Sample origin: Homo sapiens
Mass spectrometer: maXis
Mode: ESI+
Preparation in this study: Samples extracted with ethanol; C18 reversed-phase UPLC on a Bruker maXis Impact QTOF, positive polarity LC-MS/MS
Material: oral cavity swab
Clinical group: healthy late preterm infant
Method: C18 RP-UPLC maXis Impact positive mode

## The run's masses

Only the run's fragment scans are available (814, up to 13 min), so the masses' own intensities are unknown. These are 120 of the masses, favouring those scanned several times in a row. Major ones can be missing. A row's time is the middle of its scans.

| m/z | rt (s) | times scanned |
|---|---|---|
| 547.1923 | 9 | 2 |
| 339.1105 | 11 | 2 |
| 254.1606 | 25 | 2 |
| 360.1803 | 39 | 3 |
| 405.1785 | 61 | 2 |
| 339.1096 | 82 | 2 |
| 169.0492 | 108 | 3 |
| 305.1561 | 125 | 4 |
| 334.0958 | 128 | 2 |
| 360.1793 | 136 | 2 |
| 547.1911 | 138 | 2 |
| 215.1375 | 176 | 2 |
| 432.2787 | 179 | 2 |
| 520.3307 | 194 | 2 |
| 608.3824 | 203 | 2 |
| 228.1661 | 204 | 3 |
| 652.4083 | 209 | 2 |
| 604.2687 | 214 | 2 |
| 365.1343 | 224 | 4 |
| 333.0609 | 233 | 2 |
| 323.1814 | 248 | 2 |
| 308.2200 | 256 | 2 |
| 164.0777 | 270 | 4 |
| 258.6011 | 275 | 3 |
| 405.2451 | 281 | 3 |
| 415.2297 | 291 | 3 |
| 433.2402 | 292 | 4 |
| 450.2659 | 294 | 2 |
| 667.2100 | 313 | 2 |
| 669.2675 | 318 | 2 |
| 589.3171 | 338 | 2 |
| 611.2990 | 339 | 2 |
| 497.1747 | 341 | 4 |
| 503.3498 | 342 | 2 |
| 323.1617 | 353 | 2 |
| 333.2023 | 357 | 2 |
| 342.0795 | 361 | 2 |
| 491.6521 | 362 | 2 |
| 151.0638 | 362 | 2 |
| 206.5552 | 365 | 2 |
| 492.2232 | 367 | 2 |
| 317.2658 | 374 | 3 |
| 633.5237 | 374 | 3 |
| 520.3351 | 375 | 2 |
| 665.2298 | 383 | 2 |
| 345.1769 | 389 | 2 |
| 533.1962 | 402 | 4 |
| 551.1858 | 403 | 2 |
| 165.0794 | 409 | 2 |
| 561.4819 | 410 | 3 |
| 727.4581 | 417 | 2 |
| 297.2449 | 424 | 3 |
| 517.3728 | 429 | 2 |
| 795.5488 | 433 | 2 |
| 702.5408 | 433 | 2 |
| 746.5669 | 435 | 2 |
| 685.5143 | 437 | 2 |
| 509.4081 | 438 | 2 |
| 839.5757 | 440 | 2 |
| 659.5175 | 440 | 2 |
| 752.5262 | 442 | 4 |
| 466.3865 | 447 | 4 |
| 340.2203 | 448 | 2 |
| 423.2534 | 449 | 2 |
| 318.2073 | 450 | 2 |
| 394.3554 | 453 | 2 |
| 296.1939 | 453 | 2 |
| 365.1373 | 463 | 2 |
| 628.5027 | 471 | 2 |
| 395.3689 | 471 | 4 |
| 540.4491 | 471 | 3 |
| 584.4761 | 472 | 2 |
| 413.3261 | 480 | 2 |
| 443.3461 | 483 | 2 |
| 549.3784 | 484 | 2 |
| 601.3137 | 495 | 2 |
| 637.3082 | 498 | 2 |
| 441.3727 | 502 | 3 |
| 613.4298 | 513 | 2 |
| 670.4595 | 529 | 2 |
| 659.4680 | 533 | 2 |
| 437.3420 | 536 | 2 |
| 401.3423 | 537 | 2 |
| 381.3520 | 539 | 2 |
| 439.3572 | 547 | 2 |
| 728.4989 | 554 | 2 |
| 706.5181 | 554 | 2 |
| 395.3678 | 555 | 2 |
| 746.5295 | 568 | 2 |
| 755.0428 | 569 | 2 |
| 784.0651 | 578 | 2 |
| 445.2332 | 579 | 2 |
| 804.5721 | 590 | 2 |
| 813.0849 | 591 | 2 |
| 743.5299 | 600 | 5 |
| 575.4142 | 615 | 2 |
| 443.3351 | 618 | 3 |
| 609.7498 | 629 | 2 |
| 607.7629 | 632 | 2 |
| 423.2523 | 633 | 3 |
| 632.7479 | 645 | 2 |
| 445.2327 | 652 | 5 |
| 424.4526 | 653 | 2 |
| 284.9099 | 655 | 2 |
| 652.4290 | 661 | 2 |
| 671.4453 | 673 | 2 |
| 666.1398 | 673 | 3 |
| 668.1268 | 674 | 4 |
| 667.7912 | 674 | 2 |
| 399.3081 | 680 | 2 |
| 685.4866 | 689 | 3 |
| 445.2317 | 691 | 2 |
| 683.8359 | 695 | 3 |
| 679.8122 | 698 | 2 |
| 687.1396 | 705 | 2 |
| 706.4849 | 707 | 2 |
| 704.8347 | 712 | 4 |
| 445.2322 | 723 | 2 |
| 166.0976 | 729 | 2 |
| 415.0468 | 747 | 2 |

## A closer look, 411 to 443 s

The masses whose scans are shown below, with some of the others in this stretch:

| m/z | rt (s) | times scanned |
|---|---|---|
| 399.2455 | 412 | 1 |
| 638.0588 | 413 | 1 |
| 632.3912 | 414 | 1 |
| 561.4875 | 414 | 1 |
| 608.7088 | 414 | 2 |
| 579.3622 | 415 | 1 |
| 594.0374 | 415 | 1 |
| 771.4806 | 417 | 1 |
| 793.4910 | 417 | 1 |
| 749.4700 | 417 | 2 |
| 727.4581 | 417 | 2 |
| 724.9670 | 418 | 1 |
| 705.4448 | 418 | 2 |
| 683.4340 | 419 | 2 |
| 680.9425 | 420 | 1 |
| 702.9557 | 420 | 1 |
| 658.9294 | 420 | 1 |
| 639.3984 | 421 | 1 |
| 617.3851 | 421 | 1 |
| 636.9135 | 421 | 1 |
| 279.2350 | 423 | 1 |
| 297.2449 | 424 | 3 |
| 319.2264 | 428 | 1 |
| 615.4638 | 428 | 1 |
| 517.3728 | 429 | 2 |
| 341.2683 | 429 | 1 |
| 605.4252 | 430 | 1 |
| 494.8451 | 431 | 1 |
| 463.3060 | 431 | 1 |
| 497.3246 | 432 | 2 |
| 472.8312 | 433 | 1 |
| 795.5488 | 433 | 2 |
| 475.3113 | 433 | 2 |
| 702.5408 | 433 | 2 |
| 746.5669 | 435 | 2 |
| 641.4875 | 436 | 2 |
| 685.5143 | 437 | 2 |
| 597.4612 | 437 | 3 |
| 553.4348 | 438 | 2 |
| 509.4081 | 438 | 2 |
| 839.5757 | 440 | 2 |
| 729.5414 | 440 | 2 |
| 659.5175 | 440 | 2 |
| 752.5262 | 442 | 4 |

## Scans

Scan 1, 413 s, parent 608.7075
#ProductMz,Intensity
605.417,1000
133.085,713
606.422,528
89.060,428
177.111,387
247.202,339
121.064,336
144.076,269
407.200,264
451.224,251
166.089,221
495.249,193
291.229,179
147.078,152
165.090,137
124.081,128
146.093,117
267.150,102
Low-mass fragments fit 89.060 C4H9O2+. Commonly read as 89.060 (polyethylene glycol unit), though other structures fit.

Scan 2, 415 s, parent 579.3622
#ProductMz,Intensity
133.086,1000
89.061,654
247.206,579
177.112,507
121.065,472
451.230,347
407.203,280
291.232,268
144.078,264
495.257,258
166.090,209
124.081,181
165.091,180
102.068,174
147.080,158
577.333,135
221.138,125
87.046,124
Low-mass fragments fit 89.061 C4H9O2+. Commonly read as 89.061 (polyethylene glycol unit), though other structures fit.

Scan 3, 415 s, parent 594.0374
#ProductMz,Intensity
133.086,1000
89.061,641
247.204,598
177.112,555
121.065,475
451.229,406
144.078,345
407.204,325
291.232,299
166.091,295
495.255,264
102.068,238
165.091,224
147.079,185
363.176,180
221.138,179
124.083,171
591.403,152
Low-mass fragments fit 89.061 C4H9O2+. Commonly read as 89.061 (polyethylene glycol unit), though other structures fit.

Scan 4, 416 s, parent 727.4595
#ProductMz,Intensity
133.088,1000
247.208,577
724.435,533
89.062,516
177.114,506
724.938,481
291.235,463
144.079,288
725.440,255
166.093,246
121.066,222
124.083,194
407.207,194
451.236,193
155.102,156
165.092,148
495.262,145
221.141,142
Tentative composition C37H68NaO12+. Another ion of the same compound would help confirm this.

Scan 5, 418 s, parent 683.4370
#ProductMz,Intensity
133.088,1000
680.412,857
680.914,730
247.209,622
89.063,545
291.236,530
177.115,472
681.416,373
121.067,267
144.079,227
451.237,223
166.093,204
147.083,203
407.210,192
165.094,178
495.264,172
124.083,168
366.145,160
Tentative composition C35H64NaO11+. This scan alone may not settle the call.

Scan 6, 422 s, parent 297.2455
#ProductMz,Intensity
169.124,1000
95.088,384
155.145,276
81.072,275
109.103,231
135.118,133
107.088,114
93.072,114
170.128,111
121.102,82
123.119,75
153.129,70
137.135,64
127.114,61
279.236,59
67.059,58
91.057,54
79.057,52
Composition C18H33O3+; not identified further. This scan alone may not settle the call. Much of the strong signal is not assigned to this ion.

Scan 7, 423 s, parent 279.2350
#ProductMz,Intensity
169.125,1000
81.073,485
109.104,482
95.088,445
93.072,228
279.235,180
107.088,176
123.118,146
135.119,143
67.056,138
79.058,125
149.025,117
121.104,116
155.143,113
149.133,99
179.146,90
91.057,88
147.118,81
Composition C18H31O2+; not identified further. This scan alone may not settle the call. Much of the strong signal is not assigned to this ion.

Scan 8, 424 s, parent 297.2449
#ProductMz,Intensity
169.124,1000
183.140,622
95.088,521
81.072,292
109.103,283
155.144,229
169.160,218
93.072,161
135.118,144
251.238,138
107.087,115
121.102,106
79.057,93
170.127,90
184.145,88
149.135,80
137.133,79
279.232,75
Composition C18H33O3+; not identified further. This scan alone may not settle the call.
Fragment ions: m/z 279.232 C18H31O2+ loss of H2O; m/z 251.238 C17H31O+ loss of CH2O2; m/z 169.160 C11H21O+; m/z 169.124 C10H17O2+; m/z 155.144 C10H19O+; m/z 137.133 C10H17+; m/z 135.118 C10H15+; m/z 121.102 C9H13+; m/z 109.103 C8H13+; m/z 107.087 C8H11+

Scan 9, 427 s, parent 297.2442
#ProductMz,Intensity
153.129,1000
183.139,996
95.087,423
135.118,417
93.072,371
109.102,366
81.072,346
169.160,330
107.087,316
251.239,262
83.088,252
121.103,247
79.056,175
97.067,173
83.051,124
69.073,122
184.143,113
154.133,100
Composition C18H33O3+; not identified further.
Fragment ions: m/z 251.239 C17H31O+ loss of CH2O2; m/z 183.139 C11H19O2+; m/z 169.160 C11H21O+; m/z 153.129 C10H17O+; m/z 135.118 C10H15+; m/z 121.103 C9H13+; m/z 109.102 C8H13+; m/z 95.087 C7H11+

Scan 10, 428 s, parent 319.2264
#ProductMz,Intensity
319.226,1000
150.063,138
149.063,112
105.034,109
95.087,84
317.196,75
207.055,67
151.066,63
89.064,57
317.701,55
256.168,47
Tentative composition C20H31O3+. This scan alone may not settle the call.

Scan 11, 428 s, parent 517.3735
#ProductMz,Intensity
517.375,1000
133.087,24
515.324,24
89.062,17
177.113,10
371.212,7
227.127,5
Tentative composition C26H54NaO8+. Another ion of the same compound would help confirm this.

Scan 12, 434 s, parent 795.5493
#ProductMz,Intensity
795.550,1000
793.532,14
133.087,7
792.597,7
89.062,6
Tentative composition C39H80NaO14+. Another ion of the same compound would help confirm this.

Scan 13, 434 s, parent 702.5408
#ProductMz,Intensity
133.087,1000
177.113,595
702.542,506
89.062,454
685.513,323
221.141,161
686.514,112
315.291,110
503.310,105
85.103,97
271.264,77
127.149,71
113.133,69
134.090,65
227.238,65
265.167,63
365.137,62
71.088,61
[M+NH4]+ of C35H72O12; a weak lead is CCCCCCCCCCCCCOCCOCCOCCOCCOCCOCCOCCOCCOCCOCCOCCO or something close to it. This scan alone may not settle the call.
Fragment ions: m/z 702.542 C35H76NO12+ precursor; m/z 685.513 C35H73O12+ loss of NH3; m/z 503.310 C22H47O12+; m/z 315.291 C19H39O3+; m/z 271.264 C17H35O2+; m/z 227.238 C15H31O+; m/z 177.113 C8H17O4+; m/z 133.087 C6H13O3+; m/z 127.149 C9H19+; m/z 113.133 C8H17+
Possible structures for C35H72O12 [M+NH4]+ (probability): CCCCCCCCCCCCCOCCOCCOCCOCCOCCOCCOCCOCCOCCOCCOCCO (37%); CC(C)CCCCCCCCCCOCCOCCOCCOCCOCCOCCOCCOCCOCCOCCOCCO (6%); not listed (57%)

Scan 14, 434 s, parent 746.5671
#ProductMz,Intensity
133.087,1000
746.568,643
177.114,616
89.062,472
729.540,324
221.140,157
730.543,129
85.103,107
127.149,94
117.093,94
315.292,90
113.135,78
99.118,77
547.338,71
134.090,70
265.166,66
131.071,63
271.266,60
Tentative composition C37H80NO13+. This scan alone may not settle the call.
Fragment ions: m/z 746.568 C37H80NO13+ precursor; m/z 729.540 C37H77O13+ loss of NH3; m/z 271.266 C17H35O2+; m/z 133.087 C6H13O3+; m/z 131.071 C6H11O3+; m/z 127.149 C9H19+; m/z 99.118 C7H15+

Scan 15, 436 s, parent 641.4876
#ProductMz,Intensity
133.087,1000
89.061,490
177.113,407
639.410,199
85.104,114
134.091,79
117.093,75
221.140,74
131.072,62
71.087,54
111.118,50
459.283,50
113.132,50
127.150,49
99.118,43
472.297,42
Likely formula C33H68O11 ([M+H]+, ion C33H69O11+). This scan alone may not settle the call.
Fragment ions: m/z 459.283 C20H43O11+; m/z 221.140 C10H21O5+; m/z 177.113 C8H17O4+; m/z 133.087 C6H13O3+; m/z 131.072 C6H11O3+; m/z 113.132 C8H17+; m/z 111.118 C8H15+; m/z 99.118 C7H15+; m/z 89.061 C4H9O2+; m/z 71.087 C5H11+
Possible structures for C33H68O11 [M+H]+ (probability): C13-Alcohol-10-ethoxylate, CCCCCCCCCCCCCOCCOCCOCCOCCOCCOCCOCCOCCOCCOCCO (27%); not listed (73%)

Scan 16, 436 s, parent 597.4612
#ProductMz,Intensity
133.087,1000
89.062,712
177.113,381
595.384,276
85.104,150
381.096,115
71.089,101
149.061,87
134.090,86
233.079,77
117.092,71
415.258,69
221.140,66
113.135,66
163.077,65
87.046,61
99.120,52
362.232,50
Likely formula C31H64O10 ([M+H]+, ion C31H65O10+). This scan alone may not settle the call.
Fragment ions: m/z 415.258 C18H39O10+; m/z 221.140 C10H21O5+; m/z 177.113 C8H17O4+; m/z 149.061 C9H9O2+; m/z 133.087 C6H13O3+; m/z 117.092 C6H13O2+; m/z 87.046 C4H7O2+
Possible structures for C31H64O10 [M+H]+ (probability): CCCCCCCCCCCCCOCCOCCOCCOCCOCCOCCOCCOCCOCCO (21%); CC(C)CCCCCCCCCCOCCOCCOCCOCCOCCOCCOCCOCCOCCO (3%); CCCCCCCCCCC(C)COCCOCCOCCOCCOCCOCCOCCOCCOCCO (3%); not listed (73%)

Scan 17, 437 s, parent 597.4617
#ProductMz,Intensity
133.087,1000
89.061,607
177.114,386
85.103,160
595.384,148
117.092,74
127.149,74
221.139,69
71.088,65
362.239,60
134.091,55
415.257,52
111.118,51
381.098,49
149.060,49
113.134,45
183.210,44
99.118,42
Likely formula C31H64O10 ([M+H]+, ion C31H65O10+). This scan alone may not settle the call.
Fragment ions: m/z 415.257 C18H39O10+; m/z 221.139 C10H21O5+; m/z 183.210 C13H27+; m/z 177.114 C8H17O4+; m/z 149.060 C9H9O2+; m/z 133.087 C6H13O3+; m/z 127.149 C9H19+; m/z 117.092 C6H13O2+; m/z 113.134 C8H17+; m/z 111.118 C8H15+; m/z 99.118 C7H15+
Possible structures for C31H64O10 [M+H]+ (probability): CCCCCCCCCCCCCOCCOCCOCCOCCOCCOCCOCCOCCOCCO (23%); CC(C)CCCCCCCCCCOCCOCCOCCOCCOCCOCCOCCOCCOCCO (4%); CCCCCCCCCCC(C)COCCOCCOCCOCCOCCOCCOCCOCCOCCO (3%); not listed (70%)

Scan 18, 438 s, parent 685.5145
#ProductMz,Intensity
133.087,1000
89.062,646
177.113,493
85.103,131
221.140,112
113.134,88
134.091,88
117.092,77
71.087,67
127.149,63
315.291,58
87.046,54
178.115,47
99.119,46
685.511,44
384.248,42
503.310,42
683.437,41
Comes out with scan 13, and the two masses fit one molecule, C35H72O12, as [M+NH4]+ there and [M+H]+ here. [M+H]+ of C35H72O12; a weak lead is CCCCCCCCCCCCCOCCOCCOCCOCCOCCOCCOCCOCCOCCOCCOCCO or something close to it.
Fragment ions: m/z 685.511 C35H73O12+ precursor; m/z 503.310 C22H47O12+; m/z 315.291 C19H39O3+; m/z 221.140 C10H21O5+; m/z 177.113 C8H17O4+; m/z 133.087 C6H13O3+; m/z 127.149 C9H19+; m/z 117.092 C6H13O2+; m/z 87.046 C4H7O2+
Possible structures for C35H72O12 [M+H]+ (probability): CCCCCCCCCCCCCOCCOCCOCCOCCOCCOCCOCCOCCOCCOCCOCCO (42%); CC(C)CCCCCCCCCCOCCOCCOCCOCCOCCOCCOCCOCCOCCOCCOCCO (5%); not listed (53%)

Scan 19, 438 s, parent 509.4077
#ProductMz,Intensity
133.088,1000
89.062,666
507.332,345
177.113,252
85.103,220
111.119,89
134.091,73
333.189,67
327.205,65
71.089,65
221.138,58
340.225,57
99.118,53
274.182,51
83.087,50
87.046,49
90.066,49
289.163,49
Tentative composition C27H57O8+.
Fragment ions: m/z 99.118 C7H15+; m/z 85.103 C6H13+; m/z 83.087 C6H11+
Possible structures for C27H56O8 [M+H]+ (probability): CCCCCCCCCCCCCOCCOCCOCCOCCOCCOCCOCCO (21%); CC(C)CCCCCCCCCCOCCOCCOCCOCCOCCOCCOCCO (4%); not listed (75%)

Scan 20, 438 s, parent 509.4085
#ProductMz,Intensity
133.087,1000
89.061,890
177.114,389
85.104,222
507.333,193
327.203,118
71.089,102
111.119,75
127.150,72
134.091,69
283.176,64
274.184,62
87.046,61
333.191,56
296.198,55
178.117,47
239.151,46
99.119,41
Likely formula C27H56O8 ([M+H]+, ion C27H57O8+). This scan alone may not settle the call.
Fragment ions: m/z 327.203 C14H31O8+; m/z 283.176 C12H27O7+; m/z 239.151 C10H23O6+; m/z 127.150 C9H19+
Possible structures for C27H56O8 [M+H]+ (probability): CCCCCCCCCCCCCOCCOCCOCCOCCOCCOCCOCCO (10%); CC(C)CCCCCCCCCCOCCOCCOCCOCCOCCOCCOCCO (8%); not listed (82%)

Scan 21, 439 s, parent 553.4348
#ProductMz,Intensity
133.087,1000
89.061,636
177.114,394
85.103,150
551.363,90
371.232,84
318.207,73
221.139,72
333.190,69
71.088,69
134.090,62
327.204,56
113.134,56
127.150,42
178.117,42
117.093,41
Likely formula C29H60O9 ([M+H]+, ion C29H61O9+). This scan alone may not settle the call.
Fragment ions: m/z 327.204 C14H31O8+; m/z 221.139 C10H21O5+; m/z 177.114 C8H17O4+; m/z 133.087 C6H13O3+; m/z 117.093 C6H13O2+; m/z 113.134 C8H17+; m/z 89.061 C4H9O2+
Possible structures for C29H60O9 [M+H]+ (probability): CCCCCCCCCCCCCOCCOCCOCCOCCOCCOCCOCCOCCO (19%); not listed (81%)

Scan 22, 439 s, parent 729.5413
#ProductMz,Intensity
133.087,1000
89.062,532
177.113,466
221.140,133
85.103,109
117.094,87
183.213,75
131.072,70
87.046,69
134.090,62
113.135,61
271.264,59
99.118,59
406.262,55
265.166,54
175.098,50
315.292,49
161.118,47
[M+H]+ of C37H76O13; a weak lead is CCCCCCCCCCCCCOCCOCCOCCOCCOCCOCCOCCOCCOCCOCCOCCOCCO or something close to it.
Fragment ions: m/z 315.292 C19H39O3+; m/z 271.264 C17H35O2+; m/z 265.166 C12H25O6+; m/z 221.140 C10H21O5+; m/z 177.113 C8H17O4+; m/z 175.098 C8H15O4+; m/z 161.118 C8H17O3+; m/z 133.087 C6H13O3+; m/z 99.118 C7H15+; m/z 87.046 C4H7O2+
Possible structures for C37H76O13 [M+H]+ (probability): CCCCCCCCCCCCCOCCOCCOCCOCCOCCOCCOCCOCCOCCOCCOCCOCCO (36%); CC(C)CCCCCCCCCCOCCOCCOCCOCCOCCOCCOCCOCCOCCOCCOCCOCCO (6%); CCCCCCC(CCCCC)COCCOCCOCCOCCOCCOCCOCCOCCOCCOCCOCCOCCO (5%); CCCCCCCC(CCCCC)OCCOCCOCCOCCOCCOCCOCCOCCOCCOCCOCCOCCO (4%); not listed (49%)

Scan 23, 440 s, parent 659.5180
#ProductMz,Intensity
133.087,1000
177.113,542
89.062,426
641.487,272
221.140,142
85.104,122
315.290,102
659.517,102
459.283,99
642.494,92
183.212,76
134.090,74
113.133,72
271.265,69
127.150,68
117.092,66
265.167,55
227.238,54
Tentative composition C39H72NaO6+.
Fragment ions: m/z 659.517 C39H72NaO6+ precursor; m/z 315.290 C19H39O3+; m/z 271.265 C17H35O2+; m/z 265.167 C12H25O6+; m/z 227.238 C15H31O+; m/z 183.212 C13H27+; m/z 127.150 C9H19+; m/z 117.092 C6H13O2+; m/z 113.133 C8H17+

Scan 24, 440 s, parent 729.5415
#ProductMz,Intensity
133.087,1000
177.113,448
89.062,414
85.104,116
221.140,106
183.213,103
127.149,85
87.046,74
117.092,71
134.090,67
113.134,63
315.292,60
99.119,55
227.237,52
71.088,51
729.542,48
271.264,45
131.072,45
Tentative composition C37H77O13+. Another ion of the same compound would help confirm this.
Fragment ions: m/z 729.542 C37H77O13+ precursor; m/z 315.292 C19H39O3+; m/z 271.264 C17H35O2+; m/z 227.237 C15H31O+; m/z 221.140 C10H21O5+; m/z 177.113 C8H17O4+; m/z 133.087 C6H13O3+; m/z 131.072 C6H11O3+; m/z 127.149 C9H19+; m/z 117.092 C6H13O2+; m/z 113.134 C8H17+

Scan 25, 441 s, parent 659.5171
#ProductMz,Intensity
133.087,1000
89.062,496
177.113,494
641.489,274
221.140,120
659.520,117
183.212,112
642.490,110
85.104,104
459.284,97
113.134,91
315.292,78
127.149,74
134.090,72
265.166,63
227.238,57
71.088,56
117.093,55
Tentative composition C39H72NaO6+.
Fragment ions: m/z 659.520 C39H72NaO6+ precursor; m/z 315.292 C19H39O3+; m/z 265.166 C12H25O6+; m/z 227.238 C15H31O+; m/z 183.212 C13H27+; m/z 127.149 C9H19+; m/z 113.134 C8H17+

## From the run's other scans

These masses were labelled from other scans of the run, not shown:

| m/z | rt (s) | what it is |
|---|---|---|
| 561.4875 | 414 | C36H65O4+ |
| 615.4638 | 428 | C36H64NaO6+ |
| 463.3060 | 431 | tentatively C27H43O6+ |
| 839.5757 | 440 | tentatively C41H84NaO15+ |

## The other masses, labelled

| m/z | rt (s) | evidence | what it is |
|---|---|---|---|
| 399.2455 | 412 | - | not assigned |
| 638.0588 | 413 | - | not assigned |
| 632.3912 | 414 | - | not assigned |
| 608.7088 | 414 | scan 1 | not assigned |
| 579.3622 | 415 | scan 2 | not assigned |
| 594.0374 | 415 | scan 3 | not assigned |
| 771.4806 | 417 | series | likely an ethoxylated polymer, in a series 44.026 Da apart in neutral mass |
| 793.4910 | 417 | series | likely an ethoxylated polymer, in a series 44.026 Da apart in neutral mass |
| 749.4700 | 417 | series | likely an ethoxylated polymer, in a series 44.026 Da apart in neutral mass |
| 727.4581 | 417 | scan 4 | tentatively C37H68NaO12+, in a PEG-type series, so probably a contaminant |
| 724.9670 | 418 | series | likely an ethoxylated polymer, in a series 44.026 Da apart in neutral mass |
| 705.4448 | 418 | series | likely an ethoxylated polymer, in a series 44.026 Da apart in neutral mass |
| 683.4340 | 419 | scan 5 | tentatively C35H64NaO11+, in a PEG-type series, so probably a contaminant |
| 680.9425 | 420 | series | likely an ethoxylated polymer, in a series 44.026 Da apart in neutral mass |
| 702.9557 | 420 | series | likely an ethoxylated polymer, in a series 44.026 Da apart in neutral mass |
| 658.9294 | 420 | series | likely an ethoxylated polymer, in a series 44.026 Da apart in neutral mass |
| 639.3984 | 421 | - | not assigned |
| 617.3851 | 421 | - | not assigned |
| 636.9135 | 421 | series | likely an ethoxylated polymer, in a series 44.026 Da apart in neutral mass |
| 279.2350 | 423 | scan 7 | probably C18H31O2+ (the spectrum may be mixed) |
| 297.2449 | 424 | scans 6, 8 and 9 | probably C18H33O3+ (the spectrum may be mixed) |
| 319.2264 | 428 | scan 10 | tentatively C20H31O3+ |
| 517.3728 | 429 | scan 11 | tentatively C26H54NaO8+ |
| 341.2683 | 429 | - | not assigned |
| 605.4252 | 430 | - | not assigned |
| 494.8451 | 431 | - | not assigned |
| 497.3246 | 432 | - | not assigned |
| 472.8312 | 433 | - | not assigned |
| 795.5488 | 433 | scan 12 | tentatively C39H80NaO14+ |
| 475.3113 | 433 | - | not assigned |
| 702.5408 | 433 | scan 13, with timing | probably [M+NH4]+ of the molecule that gives 685.5143 (C35H72O12), usually a lab contaminant |
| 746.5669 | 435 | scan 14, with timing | probably [M+NH4]+ of the molecule that gives 729.5414 (C37H76O13), usually a lab contaminant |
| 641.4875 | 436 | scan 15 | probably C33H68O11 [M+H]+ |
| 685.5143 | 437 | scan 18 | tentatively CCCCCCCCCCCCCOCCOCCOCCOCCOCCOCCOCCOCCOCCOCCOCCO or an isomer, C35H72O12 [M+H]+, usually a lab contaminant |
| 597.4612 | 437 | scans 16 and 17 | probably C31H64O10 [M+H]+ |
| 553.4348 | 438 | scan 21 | probably C29H60O9 [M+H]+ |
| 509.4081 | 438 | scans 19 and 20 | probably C27H56O8 [M+H]+ |
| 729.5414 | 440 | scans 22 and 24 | tentatively CCCCCCCCCCCCCOCCOCCOCCOCCOCCOCCOCCOCCOCCOCCOCCOCCO or an isomer, C37H76O13 [M+H]+, usually a lab contaminant |
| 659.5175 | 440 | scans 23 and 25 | tentatively C39H72NaO6+ |
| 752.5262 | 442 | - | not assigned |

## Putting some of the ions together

- At 437 s, 2 masses probably come from one molecule, tentatively CCCCCCCCCCCCCOCCOCCOCCOCCOCCOCCOCCOCCOCCOCCOCCO or an isomer (C35H72O12), usually a lab contaminant: 685.5143 [M+H]+ and 702.5408 [M+NH4]+.
- At 440 s, 2 masses probably come from one molecule, tentatively CCCCCCCCCCCCCOCCOCCOCCOCCOCCOCCOCCOCCOCCOCCOCCOCCO or an isomer (C37H76O13), usually a lab contaminant: 729.5414 [M+H]+ and 746.5669 [M+NH4]+.